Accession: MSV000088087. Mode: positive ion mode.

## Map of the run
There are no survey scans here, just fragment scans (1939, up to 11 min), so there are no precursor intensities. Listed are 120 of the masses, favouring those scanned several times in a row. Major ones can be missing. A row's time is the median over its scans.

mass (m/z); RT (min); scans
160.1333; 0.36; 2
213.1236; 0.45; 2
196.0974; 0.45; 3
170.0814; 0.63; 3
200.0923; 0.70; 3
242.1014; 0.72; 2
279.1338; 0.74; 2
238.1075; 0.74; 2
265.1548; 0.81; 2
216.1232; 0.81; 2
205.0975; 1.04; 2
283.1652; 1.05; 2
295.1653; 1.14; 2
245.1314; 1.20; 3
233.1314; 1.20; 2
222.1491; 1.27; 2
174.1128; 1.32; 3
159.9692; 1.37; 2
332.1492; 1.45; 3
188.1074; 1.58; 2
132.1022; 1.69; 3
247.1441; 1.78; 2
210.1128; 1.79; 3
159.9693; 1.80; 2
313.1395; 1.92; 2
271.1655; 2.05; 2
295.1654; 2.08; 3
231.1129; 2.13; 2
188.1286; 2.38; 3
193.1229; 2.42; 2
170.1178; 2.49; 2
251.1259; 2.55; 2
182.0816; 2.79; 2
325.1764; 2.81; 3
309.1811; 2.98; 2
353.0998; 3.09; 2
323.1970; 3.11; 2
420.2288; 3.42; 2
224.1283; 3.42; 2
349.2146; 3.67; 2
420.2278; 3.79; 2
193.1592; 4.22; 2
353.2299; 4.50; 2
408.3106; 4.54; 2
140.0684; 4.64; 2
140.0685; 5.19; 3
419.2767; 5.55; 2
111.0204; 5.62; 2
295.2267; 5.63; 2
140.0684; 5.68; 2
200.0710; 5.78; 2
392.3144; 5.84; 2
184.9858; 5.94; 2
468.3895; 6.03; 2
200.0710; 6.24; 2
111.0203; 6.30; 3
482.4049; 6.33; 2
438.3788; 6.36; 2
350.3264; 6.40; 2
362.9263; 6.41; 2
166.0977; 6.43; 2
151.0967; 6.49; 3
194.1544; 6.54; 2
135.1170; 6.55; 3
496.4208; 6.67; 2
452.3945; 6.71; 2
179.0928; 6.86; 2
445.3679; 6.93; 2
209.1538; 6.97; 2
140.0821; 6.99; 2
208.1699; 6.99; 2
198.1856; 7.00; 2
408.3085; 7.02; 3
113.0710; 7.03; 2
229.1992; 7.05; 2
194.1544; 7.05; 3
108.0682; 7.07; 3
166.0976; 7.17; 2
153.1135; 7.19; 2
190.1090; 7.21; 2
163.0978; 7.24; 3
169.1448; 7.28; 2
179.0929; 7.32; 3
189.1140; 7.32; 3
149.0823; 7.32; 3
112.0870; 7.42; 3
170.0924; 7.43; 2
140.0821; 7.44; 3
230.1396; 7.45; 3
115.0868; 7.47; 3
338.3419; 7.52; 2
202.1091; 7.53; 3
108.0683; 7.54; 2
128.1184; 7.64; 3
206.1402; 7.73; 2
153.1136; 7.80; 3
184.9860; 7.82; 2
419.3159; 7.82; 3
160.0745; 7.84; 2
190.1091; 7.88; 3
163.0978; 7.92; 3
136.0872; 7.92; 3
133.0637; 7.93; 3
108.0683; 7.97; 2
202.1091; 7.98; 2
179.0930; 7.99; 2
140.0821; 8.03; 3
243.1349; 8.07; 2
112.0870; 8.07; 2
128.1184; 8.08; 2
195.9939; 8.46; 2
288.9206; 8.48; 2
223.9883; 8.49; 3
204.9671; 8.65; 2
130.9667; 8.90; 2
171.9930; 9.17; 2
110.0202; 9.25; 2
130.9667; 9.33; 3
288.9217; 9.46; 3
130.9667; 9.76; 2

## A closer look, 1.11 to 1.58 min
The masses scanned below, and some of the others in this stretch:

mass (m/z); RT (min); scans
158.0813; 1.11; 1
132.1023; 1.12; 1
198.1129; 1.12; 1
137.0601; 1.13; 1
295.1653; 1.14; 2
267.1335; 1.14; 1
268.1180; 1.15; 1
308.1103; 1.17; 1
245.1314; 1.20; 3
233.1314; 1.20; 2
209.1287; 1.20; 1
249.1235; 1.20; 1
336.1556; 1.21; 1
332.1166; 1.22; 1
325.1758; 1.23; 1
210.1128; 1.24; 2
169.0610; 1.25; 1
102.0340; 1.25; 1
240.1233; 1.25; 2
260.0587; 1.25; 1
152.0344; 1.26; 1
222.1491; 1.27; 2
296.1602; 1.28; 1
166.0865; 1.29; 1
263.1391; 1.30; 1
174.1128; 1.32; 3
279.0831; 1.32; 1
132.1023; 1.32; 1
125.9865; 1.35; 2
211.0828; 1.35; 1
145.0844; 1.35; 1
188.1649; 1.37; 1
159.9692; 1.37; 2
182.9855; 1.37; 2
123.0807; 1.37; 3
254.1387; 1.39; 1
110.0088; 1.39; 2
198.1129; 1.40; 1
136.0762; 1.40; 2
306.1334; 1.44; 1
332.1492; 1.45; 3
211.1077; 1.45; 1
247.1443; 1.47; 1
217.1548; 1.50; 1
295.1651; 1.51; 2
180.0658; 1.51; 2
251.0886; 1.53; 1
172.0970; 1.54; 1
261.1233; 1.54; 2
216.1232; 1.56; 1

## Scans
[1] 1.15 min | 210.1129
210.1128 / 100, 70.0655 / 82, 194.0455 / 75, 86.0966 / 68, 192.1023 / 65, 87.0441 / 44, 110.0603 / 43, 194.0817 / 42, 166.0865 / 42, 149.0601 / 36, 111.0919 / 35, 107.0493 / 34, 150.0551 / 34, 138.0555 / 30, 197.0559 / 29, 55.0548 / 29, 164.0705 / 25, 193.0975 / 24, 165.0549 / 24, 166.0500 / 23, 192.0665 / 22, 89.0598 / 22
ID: Ion formula C11H16NO3+; adduct and structure open.
Annotated peaks:
- m/z 210.1128 precursor
- m/z 194.0817 C10H12NO3+
- m/z 192.1023 C11H14NO2+
- m/z 166.0865 C9H12NO2+
- m/z 166.0500 C8H8NO3+
- m/z 165.0549 C9H9O3+
- m/z 164.0705 C9H10NO2+
- m/z 150.0551 C8H8NO2+
- m/z 149.0601 C9H9O2+
- m/z 138.0555 C7H8NO2+
- m/z 110.0603 C6H8NO+
- m/z 107.0493 C7H7O+
- m/z 87.0441 C4H7O2+
- m/z 86.0966 C5H12N+
- m/z 70.0655 C4H8N+
- m/z 55.0548 C4H7+

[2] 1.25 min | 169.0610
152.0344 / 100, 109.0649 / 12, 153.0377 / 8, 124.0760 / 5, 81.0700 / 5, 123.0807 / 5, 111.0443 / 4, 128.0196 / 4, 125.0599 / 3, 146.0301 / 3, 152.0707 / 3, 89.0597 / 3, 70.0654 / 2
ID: Likely formula C7H8N2O3 ([M+H]+, ion C7H9N2O3+).
Annotated peaks:
- m/z 152.0344 C7H6NO3+
- m/z 111.0443 C6H7O2+
- m/z 81.0700 C6H9+

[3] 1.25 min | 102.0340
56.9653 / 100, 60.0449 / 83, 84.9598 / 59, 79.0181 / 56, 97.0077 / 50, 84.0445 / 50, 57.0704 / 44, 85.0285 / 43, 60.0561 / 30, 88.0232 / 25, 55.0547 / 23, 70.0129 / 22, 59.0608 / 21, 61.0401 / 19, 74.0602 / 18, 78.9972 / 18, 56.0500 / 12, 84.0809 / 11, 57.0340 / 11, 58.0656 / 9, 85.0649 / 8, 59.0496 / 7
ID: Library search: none. No confident formula.

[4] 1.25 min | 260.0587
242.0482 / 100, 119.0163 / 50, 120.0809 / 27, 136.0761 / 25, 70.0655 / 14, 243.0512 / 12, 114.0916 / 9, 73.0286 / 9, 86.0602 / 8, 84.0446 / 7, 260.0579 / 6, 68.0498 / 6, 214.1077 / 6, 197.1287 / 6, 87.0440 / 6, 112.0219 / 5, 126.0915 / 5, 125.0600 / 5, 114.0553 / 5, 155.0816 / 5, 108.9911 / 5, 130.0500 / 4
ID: Ion formula probably C10H14NO5S+.
Candidates for C10H13NO5S [M+H]+, with the chance of each:
- 4-amino-5-ethylsulfonyl-2-methoxybenzoic acid, CCS(=O)(=O)c1cc(C(=O)O)c(OC)cc1N 19%
- none of these 81%
Annotated peaks:
- m/z 260.0579 precursor
- m/z 242.0482 C10H12NO4S+
- m/z 136.0761 C8H10NO+
- m/z 130.0500 C5H8NO3+
- m/z 126.0915 C7H12NO+
- m/z 125.0600 C7H9O2+
- m/z 120.0809 C8H10N+
- m/z 119.0163 C4H7O2S+
- m/z 114.0916 C6H12NO+
- m/z 114.0553 C5H8NO2+
- m/z 112.0219 C5H6NS+
- m/z 87.0440 C4H7O2+
- m/z 86.0602 C4H8NO+
- m/z 84.0446 C4H6NO+
- m/z 73.0286 C3H5O2+
- m/z 70.0655 C4H8N+
- m/z 68.0498 C4H6N+

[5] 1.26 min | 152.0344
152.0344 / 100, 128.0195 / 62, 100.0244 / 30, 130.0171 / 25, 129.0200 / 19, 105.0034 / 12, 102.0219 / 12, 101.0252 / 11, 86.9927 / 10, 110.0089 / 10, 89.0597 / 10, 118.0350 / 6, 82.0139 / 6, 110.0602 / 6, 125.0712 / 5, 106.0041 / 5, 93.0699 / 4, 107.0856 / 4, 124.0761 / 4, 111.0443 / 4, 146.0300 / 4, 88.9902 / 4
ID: Elutes with scan 2, and together they fit one molecule, C7H8N2O3, as [M+H]+ there and [M+H-NH3]+ here. Going by this scan only: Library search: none. No confident formula. By mass alone: 89.0597 C4H9O2+.

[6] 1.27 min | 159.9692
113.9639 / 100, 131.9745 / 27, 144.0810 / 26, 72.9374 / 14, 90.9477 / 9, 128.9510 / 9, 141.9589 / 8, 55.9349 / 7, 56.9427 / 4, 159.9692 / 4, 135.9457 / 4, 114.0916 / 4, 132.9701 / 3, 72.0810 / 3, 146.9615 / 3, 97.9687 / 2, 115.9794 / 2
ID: Reads as inorganic or metal-containing ion.

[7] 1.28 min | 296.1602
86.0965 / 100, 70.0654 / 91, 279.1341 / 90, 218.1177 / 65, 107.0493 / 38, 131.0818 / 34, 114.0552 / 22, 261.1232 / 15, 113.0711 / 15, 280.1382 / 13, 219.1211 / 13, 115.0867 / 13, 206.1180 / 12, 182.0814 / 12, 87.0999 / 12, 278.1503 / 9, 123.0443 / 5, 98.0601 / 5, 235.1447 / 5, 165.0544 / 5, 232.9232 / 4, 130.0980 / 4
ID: Ion formula C14H22N3O4+; adduct and structure open.
Annotated peaks:
- m/z 279.1341 C14H19N2O4+
- m/z 278.1503 C14H20N3O3+
- m/z 261.1232 C14H17N2O3+
- m/z 235.1447 C13H19N2O2+
- m/z 218.1177 C13H16NO2+
- m/z 206.1180 C12H16NO2+
- m/z 182.0814 C9H12NO3+
- m/z 165.0544 C9H9O3+
- m/z 131.0818 C5H11N2O2+
- m/z 130.0980 C5H12N3O+
- m/z 123.0443 C7H7O2+
- m/z 115.0867 C5H11N2O+
- m/z 114.0552 C5H8NO2+
- m/z 113.0711 C5H9N2O+
- m/z 107.0493 C7H7O+
- m/z 98.0601 C5H8NO+
- m/z 86.0965 C5H12N+
- m/z 70.0654 C4H8N+

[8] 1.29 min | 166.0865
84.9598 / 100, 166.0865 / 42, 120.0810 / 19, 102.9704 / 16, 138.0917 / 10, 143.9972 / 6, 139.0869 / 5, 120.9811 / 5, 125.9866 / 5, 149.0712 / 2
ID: Ion formula C9H12NO2+; adduct and structure open. Much of the strong signal is not assigned to this ion.

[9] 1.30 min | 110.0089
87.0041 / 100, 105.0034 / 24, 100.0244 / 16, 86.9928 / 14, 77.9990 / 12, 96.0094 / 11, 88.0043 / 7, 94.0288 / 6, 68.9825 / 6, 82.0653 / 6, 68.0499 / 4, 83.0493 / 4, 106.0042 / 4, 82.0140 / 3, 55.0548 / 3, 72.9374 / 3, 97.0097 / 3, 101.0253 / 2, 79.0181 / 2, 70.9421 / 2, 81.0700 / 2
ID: Likely magnesium adduct ion: MgC3H4NO2+.

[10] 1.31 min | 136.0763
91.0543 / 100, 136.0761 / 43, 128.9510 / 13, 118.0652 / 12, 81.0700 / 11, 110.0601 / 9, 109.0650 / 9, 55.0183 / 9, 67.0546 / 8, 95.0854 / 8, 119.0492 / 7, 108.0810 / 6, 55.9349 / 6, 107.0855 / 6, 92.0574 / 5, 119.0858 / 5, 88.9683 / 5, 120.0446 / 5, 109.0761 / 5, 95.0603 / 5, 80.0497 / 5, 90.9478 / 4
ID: Ion formula C8H10NO+; adduct and structure open.
Annotated peaks:
- m/z 136.0761 precursor
- m/z 120.0446 C7H6NO+
- m/z 119.0492 C8H7O+
- m/z 118.0652 C8H8N+
- m/z 110.0601 C6H8NO+
- m/z 109.0650 C7H9O+
- m/z 108.0810 C7H10N+
- m/z 91.0543 C7H7+
- m/z 81.0700 C6H9+
- m/z 80.0497 C5H6N+
- m/z 67.0546 C5H7+
- m/z 55.0183 C3H3O+

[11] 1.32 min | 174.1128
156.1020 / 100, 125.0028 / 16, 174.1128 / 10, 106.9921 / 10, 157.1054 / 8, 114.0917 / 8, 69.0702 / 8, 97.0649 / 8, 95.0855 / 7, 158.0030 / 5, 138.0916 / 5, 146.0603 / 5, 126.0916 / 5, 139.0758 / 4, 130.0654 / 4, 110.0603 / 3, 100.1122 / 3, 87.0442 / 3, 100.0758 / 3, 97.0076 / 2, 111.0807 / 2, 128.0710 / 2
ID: Likely formula C8H15NO3 ([M+H]+, ion C8H16NO3+).
Candidates for C8H15NO3 [M+H]+, with the chance of each:
- 8-amino-3-oxooctanoic acid, NCCCCCC(=O)CC(=O)O 10%
- none of these 90%
Annotated peaks:
- m/z 174.1128 precursor
- m/z 156.1020 C8H14NO2+
- m/z 138.0916 C8H12NO+
- m/z 126.0916 C7H12NO+
- m/z 114.0917 C6H12NO+
- m/z 97.0649 C6H9O+
- m/z 95.0855 C7H11+
- m/z 69.0702 C5H9+

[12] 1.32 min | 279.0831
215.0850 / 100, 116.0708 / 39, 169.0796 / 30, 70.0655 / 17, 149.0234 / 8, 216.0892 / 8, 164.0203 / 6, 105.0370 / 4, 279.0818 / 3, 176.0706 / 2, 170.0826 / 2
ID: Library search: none. Formula candidates: C10H19N2O3S2+ 0.55. The first would be C10H18N2O3S2 as [M+H]+. Assuming C10H19N2O3S2+: assigned product ions: 215.0850 C9H15N2O2S+, 169.0796 C8H13N2S+, 164.0203 C5H10NOS2+, 149.0234 C8H5O3+, 116.0708 C5H10NO2+, 105.0370 C4H9OS+, 70.0655 C4H8N+.

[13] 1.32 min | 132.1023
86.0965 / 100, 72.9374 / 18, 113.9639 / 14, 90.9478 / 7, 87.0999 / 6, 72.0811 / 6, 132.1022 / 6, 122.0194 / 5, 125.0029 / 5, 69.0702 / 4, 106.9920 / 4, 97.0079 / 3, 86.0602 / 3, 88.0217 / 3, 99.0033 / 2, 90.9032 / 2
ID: Likely formula C6H13NO2 ([M+H]+, ion C6H14NO2+). Class: Carboxylic acids and derivatives.
Candidates for C6H13NO2 [M+H]+, with the chance of each:
- Leucine, CC(C)CC(N)C(=O)O 29%
- Isoleucine, CCC(C)C(N)C(=O)O 12%
- Norleucine, CCCCC(N)C(=O)O 5%
- none of these 54%
Annotated peaks:
- m/z 132.1022 precursor
- m/z 86.0965 C5H12N+
- m/z 72.0811 C4H10N+
- m/z 69.0702 C5H9+

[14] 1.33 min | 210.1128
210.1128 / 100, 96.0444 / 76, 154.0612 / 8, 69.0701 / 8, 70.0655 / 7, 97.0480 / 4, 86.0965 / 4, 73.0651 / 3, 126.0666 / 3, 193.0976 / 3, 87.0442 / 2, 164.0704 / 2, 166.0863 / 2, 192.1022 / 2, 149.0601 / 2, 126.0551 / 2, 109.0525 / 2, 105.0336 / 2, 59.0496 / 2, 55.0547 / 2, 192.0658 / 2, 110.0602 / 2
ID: Ion formula probably C11H16NO3+.
Candidates for C11H15NO3 [M+H]+, with the chance of each:
- 6-(4-oxo-1-pyridinyl)hexanoic acid, O=C(O)CCCCCn1ccc(=O)cc1 11%
- 6-pyridin-3-yloxyhexanoic acid, O=C(O)CCCCCOc1cccnc1 5%
- none of these 84%
Annotated peaks:
- m/z 210.1128 precursor
- m/z 96.0444 C5H6NO+
- m/z 86.0965 C5H12N+
- m/z 73.0651 C4H9O+
- m/z 70.0655 C4H8N+
- m/z 69.0701 C5H9+

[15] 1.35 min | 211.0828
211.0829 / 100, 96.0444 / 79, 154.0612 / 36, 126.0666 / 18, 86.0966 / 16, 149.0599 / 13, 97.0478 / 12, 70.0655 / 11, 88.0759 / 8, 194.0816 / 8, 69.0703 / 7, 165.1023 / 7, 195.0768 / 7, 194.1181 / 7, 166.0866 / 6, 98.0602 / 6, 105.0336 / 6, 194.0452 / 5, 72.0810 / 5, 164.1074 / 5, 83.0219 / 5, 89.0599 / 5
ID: Likely formula C8H10N4O3 ([M+H]+, ion C8H11N4O3+). A better scan would help confirm this.
Candidates for C8H10N4O3 [M+H]+, with the chance of each:
- 1,3,7-trimethyluric acid, Cn1c(=O)c2c(nc(O)n2C)n(C)c1=O 13%
- 1,7,9-trimethyl-3H-purine-2,6,8-trione, Cn1c(=O)[nH]c2c(c1=O)n(C)c(=O)n2C 7%
- 1,3,9-trimethyluric acid, Cn1c(=O)c2[nH]c(=O)n(C)c2n(C)c1=O 5%
- none of these 75%
Annotated peaks:
- m/z 211.0829 precursor
- m/z 154.0612 C6H8N3O2+
- m/z 126.0666 C5H8N3O+
- m/z 98.0602 C5H8NO+
- m/z 96.0444 C5H6NO+
- m/z 89.0599 C4H9O2+
- m/z 70.0655 C4H8N+
- m/z 69.0703 C5H9+

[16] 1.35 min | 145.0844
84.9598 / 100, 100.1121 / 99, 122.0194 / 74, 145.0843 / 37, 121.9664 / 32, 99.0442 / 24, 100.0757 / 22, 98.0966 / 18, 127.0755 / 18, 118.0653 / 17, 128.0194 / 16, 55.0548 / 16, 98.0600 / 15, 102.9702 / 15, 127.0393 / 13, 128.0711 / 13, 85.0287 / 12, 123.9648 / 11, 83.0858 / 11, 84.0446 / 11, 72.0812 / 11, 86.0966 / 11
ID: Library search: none. No confident formula. By mass alone: 127.0755 C7H11O2+, 100.0757 C5H10NO+, 99.0442 C5H7O2+, 98.0600 C5H8NO+, 85.0287 C4H5O2+, 84.0446 C4H6NO+, 83.0858 C6H11+, 72.0812 C4H10N+.

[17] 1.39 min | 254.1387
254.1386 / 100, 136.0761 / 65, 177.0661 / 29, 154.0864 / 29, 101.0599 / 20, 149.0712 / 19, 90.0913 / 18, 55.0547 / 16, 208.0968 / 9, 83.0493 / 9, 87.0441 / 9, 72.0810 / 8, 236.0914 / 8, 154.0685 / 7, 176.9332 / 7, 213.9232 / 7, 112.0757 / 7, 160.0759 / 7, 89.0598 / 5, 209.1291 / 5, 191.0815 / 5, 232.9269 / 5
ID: Ion formula probably C13H20NO4+.
Annotated peaks:
- m/z 254.1386 precursor
- m/z 208.0968 C11H14NO3+
- m/z 160.0759 C10H10NO+
- m/z 154.0864 C8H12NO2+
- m/z 136.0761 C8H10NO+
- m/z 112.0757 C6H10NO+
- m/z 101.0599 C5H9O2+
- m/z 90.0913 C4H12NO+
- m/z 89.0598 C4H9O2+
- m/z 87.0441 C4H7O2+
- m/z 83.0493 C5H7O+
- m/z 72.0810 C4H10N+
- m/z 55.0547 C4H7+

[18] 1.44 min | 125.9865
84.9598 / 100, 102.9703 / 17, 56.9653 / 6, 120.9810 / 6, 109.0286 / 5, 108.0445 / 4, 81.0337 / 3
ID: Likely calcium adduct ion: CaC3H4NO2+.

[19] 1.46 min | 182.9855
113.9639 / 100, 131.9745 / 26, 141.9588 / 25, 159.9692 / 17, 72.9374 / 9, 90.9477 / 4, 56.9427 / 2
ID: Reads as inorganic or metal-containing ion.

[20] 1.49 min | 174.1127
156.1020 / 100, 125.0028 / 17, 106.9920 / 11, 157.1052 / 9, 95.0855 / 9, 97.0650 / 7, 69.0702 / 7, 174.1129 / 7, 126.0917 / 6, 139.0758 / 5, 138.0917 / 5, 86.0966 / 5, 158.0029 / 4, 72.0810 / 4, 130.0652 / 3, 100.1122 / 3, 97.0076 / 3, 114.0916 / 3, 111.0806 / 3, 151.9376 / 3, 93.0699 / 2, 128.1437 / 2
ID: Likely formula C8H15NO3 ([M+H]+, ion C8H16NO3+).
Candidates for C8H15NO3 [M+H]+, with the chance of each:
- 8-amino-3-oxooctanoic acid, NCCCCCC(=O)CC(=O)O 10%
- none of these 90%
Annotated peaks:
- m/z 174.1129 precursor
- m/z 156.1020 C8H14NO2+
- m/z 139.0758 C8H11O2+
- m/z 138.0917 C8H12NO+
- m/z 126.0917 C7H12NO+
- m/z 97.0650 C6H9O+
- m/z 95.0855 C7H11+
- m/z 86.0966 C5H12N+
- m/z 69.0702 C5H9+

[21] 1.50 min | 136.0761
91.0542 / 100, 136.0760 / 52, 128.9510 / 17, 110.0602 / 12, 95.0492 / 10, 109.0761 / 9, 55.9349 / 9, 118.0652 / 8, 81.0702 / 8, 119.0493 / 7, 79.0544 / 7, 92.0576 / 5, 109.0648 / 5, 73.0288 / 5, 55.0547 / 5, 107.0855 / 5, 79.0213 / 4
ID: Ion formula C8H10NO+; adduct and structure open.
Annotated peaks:
- m/z 136.0760 precursor
- m/z 119.0493 C8H7O+
- m/z 118.0652 C8H8N+
- m/z 110.0602 C6H8NO+
- m/z 109.0648 C7H9O+
- m/z 95.0492 C6H7O+
- m/z 91.0542 C7H7+
- m/z 81.0702 C6H9+
- m/z 79.0544 C6H7+
- m/z 55.0547 C4H7+

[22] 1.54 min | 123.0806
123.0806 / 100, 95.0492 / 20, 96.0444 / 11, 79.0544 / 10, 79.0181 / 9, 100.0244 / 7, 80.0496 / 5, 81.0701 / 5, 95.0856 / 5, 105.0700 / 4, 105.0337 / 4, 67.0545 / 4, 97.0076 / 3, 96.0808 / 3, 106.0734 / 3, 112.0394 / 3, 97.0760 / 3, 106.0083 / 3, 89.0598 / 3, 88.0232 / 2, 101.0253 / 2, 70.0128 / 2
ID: Likely formula C8H10O ([M+H]+, ion C8H11O+).
Candidates for C8H10O [M+H]+, with the chance of each:
- 1-Phenylethanol, CC(O)c1ccccc1 12%
- 2-Phenylethanol, OCCc1ccccc1 5%
- 2-Methylbenzyl alcohol, Cc1ccccc1CO 5%
- none of these 78%
Annotated peaks:
- m/z 123.0806 precursor
- m/z 105.0700 C8H9+
- m/z 95.0856 C7H11+
- m/z 95.0492 C6H7O+
- m/z 81.0701 C6H9+
- m/z 79.0544 C6H7+
- m/z 79.0181 C5H3O+
- m/z 67.0545 C5H7+

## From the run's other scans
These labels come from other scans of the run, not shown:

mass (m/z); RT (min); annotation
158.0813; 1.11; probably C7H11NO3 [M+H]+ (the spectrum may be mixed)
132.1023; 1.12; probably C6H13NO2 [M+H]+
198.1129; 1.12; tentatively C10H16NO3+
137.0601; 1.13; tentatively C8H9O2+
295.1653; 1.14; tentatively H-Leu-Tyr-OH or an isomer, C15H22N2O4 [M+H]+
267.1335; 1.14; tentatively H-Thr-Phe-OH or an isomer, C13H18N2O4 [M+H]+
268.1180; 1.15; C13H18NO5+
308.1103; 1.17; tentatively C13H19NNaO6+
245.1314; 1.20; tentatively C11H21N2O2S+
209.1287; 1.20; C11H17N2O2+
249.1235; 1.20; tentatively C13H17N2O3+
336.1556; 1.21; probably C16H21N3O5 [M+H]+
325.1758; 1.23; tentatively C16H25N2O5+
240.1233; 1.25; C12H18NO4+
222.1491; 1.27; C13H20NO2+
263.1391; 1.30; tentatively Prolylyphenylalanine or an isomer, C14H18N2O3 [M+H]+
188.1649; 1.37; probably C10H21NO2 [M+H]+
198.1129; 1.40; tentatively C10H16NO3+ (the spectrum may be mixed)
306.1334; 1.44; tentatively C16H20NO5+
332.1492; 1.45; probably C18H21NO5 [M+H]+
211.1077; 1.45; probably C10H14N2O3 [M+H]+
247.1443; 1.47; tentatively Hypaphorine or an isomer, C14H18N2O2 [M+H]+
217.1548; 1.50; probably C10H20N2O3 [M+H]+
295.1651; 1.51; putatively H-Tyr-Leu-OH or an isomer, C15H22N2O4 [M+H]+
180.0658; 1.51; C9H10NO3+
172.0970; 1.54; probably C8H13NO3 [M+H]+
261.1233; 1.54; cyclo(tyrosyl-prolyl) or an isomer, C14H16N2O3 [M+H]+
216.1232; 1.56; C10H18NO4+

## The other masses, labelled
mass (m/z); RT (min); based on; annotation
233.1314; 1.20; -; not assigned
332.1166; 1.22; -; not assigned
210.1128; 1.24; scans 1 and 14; C11H16NO3+
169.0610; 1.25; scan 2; probably C7H8N2O3 [M+H]+
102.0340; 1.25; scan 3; not assigned
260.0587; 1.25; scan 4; tentatively C10H14NO5S+
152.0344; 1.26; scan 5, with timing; probably [M+H-NH3]+ of the molecule that gives 169.0610 (C7H8N2O3)
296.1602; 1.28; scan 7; C14H22N3O4+
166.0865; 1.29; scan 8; probably C9H12NO2+ (the spectrum may be mixed)
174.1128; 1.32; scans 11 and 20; probably C8H15NO3 [M+H]+
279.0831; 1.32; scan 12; not assigned
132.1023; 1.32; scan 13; probably C6H13NO2 [M+H]+
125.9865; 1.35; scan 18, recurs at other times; probably a calcium adduct ion (perhaps background, or a peak's tail)
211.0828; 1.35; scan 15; probably C8H10N4O3 [M+H]+
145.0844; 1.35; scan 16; not assigned
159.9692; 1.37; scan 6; probably an inorganic or metal-containing ion
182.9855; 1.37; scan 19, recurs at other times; probably an inorganic or metal-containing ion (perhaps background, or a peak's tail)
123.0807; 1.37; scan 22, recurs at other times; probably C8H10O [M+H]+ (perhaps background, or a peak's tail)
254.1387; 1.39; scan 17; tentatively C13H20NO4+
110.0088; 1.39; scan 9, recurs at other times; probably a magnesium adduct ion (perhaps background, or a peak's tail)
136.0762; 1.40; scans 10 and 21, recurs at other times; C8H10NO+ (perhaps background, or a peak's tail)
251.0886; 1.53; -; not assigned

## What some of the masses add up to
- At 1.25 min, 2 masses probably come from one molecule, C7H8N2O3: 169.0610 [M+H]+ and 152.0344 [M+H-NH3]+.